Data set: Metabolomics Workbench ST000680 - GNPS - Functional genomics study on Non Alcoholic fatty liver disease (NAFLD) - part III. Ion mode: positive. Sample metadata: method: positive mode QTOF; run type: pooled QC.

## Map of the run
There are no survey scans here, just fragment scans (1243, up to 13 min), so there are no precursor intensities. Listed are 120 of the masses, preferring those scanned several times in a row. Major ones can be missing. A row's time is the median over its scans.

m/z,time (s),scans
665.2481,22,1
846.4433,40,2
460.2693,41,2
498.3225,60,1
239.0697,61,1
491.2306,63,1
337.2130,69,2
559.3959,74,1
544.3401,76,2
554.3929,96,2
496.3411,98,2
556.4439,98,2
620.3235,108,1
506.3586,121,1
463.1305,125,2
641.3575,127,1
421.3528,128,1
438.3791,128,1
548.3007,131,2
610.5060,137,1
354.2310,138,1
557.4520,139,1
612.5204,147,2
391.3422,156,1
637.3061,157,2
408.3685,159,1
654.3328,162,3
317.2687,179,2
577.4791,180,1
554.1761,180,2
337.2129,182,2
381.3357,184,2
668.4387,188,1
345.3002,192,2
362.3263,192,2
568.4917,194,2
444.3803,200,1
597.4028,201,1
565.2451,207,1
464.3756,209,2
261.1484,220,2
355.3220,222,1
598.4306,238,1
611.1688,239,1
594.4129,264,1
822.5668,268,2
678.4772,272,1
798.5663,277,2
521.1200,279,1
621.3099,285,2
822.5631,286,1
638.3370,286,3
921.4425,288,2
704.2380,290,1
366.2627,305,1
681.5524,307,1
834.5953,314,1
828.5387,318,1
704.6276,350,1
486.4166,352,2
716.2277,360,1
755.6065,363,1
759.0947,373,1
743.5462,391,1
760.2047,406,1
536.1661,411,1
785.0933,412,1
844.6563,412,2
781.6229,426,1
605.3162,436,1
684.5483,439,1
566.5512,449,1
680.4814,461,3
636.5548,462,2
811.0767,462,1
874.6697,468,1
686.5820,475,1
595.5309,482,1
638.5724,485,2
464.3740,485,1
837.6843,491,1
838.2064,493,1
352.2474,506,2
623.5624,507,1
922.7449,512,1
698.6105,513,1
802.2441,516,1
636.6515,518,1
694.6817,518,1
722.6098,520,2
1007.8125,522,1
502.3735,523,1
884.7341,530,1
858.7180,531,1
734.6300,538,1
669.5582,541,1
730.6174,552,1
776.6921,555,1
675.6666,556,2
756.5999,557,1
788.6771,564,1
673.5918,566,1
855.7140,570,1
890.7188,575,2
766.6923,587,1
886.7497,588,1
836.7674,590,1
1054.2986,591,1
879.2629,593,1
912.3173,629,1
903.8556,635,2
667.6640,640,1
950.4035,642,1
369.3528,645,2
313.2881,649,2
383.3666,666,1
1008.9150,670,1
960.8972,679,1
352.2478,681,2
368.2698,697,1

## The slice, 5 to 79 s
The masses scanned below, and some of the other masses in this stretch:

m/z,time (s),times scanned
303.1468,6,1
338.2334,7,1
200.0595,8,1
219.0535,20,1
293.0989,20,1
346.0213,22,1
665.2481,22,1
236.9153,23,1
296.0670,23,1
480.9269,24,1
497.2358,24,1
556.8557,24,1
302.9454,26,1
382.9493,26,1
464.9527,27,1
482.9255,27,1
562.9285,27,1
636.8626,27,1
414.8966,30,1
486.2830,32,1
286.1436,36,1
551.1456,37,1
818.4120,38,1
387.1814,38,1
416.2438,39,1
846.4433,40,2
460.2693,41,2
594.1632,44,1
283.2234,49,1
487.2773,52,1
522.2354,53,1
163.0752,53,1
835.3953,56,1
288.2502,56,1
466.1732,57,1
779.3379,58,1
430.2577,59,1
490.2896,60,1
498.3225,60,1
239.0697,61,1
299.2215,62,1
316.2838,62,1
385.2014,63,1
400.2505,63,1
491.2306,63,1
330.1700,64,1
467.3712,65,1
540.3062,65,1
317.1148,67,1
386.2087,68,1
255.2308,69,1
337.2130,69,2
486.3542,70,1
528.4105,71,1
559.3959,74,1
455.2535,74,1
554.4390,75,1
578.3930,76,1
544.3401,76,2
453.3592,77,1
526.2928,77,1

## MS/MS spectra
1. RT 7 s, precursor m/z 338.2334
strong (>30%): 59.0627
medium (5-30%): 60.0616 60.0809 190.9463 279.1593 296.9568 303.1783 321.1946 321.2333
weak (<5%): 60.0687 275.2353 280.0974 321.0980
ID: Neutral losses: C3H9N to 279.1593. By mass alone: 60.0809 C3H10N+. Formula: undetermined. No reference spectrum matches.

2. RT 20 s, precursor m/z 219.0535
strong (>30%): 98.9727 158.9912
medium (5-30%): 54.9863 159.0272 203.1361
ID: Likely metal adduct ion.

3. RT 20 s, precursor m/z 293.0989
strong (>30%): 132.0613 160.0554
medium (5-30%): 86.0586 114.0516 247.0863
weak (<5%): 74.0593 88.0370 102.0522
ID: Likely inorganic or metal-containing ion. A better scan would help confirm this.

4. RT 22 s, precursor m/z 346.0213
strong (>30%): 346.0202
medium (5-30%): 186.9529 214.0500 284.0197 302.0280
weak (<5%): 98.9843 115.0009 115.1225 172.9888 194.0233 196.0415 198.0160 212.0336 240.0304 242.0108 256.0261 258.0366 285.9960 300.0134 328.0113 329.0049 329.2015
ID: Likely metal adduct ion.

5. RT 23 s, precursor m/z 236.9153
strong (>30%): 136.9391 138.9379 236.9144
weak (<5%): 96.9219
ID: Likely inorganic or metal-containing ion. A better scan would help confirm this.

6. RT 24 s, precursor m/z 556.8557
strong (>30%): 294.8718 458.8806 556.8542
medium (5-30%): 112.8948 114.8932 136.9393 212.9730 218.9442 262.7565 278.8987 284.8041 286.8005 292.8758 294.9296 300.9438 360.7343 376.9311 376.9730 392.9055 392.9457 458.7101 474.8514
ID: Likely inorganic or metal-containing ion.

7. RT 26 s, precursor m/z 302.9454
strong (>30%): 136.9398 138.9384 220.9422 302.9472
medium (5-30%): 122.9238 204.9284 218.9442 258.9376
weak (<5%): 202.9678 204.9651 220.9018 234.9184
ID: Likely inorganic or metal-containing ion.

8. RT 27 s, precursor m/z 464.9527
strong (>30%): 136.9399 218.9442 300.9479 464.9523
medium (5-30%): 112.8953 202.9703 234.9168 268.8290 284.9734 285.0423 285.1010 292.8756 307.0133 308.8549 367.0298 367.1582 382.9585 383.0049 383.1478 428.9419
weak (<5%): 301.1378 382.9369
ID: Likely inorganic or metal-containing ion.

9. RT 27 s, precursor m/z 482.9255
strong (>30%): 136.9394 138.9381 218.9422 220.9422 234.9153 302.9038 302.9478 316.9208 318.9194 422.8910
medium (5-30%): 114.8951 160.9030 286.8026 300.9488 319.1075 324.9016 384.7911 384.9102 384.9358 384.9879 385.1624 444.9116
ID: Likely inorganic or metal-containing ion.

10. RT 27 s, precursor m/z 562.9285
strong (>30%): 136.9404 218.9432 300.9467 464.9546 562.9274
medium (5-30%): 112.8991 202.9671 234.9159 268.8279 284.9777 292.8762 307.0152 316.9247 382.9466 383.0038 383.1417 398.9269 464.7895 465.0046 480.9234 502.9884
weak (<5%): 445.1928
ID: Likely inorganic or metal-containing ion.

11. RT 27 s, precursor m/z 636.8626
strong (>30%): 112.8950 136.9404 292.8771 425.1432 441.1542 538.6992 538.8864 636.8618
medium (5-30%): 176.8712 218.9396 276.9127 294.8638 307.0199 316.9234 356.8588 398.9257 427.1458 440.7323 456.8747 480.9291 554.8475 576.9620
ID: Likely inorganic or metal-containing ion.

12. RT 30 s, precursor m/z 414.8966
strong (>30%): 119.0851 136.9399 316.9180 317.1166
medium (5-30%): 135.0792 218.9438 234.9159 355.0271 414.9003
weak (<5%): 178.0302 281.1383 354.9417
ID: Neutral losses: H3PO4 to 316.9180. By mass alone: 119.0851 C9H11+. Formula: undetermined. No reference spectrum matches.

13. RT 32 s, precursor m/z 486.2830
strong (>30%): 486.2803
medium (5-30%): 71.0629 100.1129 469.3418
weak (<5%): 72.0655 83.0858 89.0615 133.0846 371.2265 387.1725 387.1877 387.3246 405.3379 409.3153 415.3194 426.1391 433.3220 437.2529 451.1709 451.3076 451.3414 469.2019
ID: By mass alone: 100.1129 C6H14N+, 83.0858 C6H11+. Formula: undetermined. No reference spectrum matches.

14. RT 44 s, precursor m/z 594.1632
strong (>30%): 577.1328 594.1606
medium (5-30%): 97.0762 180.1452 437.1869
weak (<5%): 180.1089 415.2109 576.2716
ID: Neutral losses: NH3 to 577.1328. By mass alone: 97.0762 C5H9N2+. Formula: undetermined. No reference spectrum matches.

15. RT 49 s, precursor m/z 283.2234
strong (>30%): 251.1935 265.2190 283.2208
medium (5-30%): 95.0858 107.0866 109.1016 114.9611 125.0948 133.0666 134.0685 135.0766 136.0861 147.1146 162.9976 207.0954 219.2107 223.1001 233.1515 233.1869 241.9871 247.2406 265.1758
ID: By mass alone: 136.0861 C7H10N3+. Formula: undetermined. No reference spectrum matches.

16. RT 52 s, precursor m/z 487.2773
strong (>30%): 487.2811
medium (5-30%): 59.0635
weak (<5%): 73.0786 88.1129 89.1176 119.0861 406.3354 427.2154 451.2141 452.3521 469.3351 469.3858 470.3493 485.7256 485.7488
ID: By mass alone: 119.0861 C9H11+, 88.1129 C5H14N+. Formula: undetermined. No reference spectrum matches.

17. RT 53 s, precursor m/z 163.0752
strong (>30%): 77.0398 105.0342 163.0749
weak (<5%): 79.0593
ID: Likely formula C10H10O2 ([M+H]+, ion C10H11O2+). A better scan would help confirm this.
Ranked candidates for C10H10O2 [M+H]+: [6-(2-methoxyethenyl)cyclohexa-2,4-dien-1-ylidene]methanone, COC=CC1C=CC=CC1=C=O (0.10); 1-(7-methoxycyclohepta-1,3,4,6-tetraen-1-yl)ethanone, COC1=CC=C=CC=C1C(C)=O (0.09); Benzoylacetone, CC(=O)CC(=O)c1ccccc1 (0.07); cyclopropyl benzoate, O=C(OC1CC1)c1ccccc1 (0.03); not listed (0.71)
Annotated peaks: 105.0342: C7H5O+ (C3H6O lost); 163.0749: C10H11O2+ precursor

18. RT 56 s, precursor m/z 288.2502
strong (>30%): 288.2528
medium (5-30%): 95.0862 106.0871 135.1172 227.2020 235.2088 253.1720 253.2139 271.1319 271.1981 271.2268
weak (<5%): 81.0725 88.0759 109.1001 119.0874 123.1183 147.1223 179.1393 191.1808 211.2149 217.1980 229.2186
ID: By mass alone: 88.0759 C4H10NO+. Formula: undetermined. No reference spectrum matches.

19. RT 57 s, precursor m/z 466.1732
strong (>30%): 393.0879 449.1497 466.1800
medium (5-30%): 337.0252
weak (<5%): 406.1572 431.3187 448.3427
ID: Ranked ion formulas (unconfirmed): C24H28F3NO3P+ 0.34. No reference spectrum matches.

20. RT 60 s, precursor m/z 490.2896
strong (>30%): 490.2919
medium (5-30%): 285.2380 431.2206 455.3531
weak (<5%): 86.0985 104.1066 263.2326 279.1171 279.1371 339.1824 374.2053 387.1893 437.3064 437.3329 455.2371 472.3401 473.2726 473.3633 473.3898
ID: Tentative composition C22H46NNaO7P+.

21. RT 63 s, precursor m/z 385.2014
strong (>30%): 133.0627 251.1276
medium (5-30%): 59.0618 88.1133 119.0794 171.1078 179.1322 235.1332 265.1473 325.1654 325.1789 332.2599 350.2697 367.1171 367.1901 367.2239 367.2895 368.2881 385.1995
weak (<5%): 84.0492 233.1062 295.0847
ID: Composition C23H29O5+; not identified further. A better scan would help confirm this.

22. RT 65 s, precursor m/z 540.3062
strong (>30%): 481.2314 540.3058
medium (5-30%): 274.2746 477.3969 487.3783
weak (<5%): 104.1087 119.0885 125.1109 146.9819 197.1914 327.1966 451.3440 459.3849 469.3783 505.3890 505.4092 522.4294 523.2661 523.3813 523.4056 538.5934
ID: A weak lead: LPC 18:3, C26H48NO7P, [M+Na]+.
Annotated peaks: 146.9819: C2H5NaO4P+; 274.2746: C16H36NO2+; 481.2314: C23H39NaO7P+ (C3H9N lost); 540.3058: C26H48NNaO7P+ precursor

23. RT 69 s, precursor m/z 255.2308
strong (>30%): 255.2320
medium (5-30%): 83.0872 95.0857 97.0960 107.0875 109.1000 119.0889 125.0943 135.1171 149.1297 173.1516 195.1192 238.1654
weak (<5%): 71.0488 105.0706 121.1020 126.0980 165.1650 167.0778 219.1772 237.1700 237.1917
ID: Tentative composition C16H31O2+. A better scan would help confirm this.

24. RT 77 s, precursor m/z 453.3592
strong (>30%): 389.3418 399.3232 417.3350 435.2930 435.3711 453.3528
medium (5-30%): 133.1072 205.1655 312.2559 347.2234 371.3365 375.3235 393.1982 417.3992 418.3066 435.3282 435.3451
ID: Tentative composition C27H49O5+.
Annotated peaks: 375.3235: C25H43O2+ (C2H6O3 lost); 389.3418: C26H45O2+ (CH2O2 + H2O lost); 399.3232: C27H43O2+ (3 H2O lost); 417.3350: C27H45O3+ (2 H2O lost); 435.3451: C27H47O4+ (H2O lost); 453.3528: C27H49O5+ precursor

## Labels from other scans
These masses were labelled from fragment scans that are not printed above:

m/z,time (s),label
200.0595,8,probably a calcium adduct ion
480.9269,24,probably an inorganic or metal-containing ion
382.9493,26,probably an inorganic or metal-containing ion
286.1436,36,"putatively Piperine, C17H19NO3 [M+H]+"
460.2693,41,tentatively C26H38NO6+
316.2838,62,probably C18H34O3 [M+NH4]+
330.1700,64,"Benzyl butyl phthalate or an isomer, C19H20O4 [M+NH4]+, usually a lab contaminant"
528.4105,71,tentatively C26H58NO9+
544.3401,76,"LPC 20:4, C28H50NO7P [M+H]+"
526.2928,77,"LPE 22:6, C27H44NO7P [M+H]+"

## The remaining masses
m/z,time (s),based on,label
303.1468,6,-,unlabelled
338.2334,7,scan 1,unlabelled
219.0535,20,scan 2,probably a metal adduct ion
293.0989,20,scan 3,probably an inorganic or metal-containing ion
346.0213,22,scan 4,probably a metal adduct ion
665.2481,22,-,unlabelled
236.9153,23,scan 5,probably an inorganic or metal-containing ion
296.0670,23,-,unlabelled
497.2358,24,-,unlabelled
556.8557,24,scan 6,probably an inorganic or metal-containing ion
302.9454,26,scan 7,probably an inorganic or metal-containing ion
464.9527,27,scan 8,probably an inorganic or metal-containing ion
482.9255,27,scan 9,probably an inorganic or metal-containing ion
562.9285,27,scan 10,probably an inorganic or metal-containing ion
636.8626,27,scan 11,probably an inorganic or metal-containing ion
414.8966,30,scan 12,unlabelled
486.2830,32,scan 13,unlabelled
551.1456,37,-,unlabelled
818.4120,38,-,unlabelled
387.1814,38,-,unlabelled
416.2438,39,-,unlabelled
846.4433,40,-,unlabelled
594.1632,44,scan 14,unlabelled
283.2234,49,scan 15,unlabelled
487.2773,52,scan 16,unlabelled
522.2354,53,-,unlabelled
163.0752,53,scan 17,probably C10H10O2 [M+H]+
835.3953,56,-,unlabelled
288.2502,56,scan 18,unlabelled
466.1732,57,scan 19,unlabelled
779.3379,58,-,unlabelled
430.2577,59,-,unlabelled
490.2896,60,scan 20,tentatively C22H46NNaO7P+
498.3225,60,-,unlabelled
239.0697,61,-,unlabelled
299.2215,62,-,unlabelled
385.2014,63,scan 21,probably C23H29O5+
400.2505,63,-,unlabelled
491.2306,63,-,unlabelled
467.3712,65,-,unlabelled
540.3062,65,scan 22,"tentatively LPC 18:3, C26H48NO7P [M+Na]+"
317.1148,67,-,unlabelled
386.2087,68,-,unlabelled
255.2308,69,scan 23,tentatively C16H31O2+
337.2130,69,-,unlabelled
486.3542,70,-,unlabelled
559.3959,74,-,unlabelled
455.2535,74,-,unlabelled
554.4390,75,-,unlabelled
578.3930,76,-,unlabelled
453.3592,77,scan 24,tentatively C27H49O5+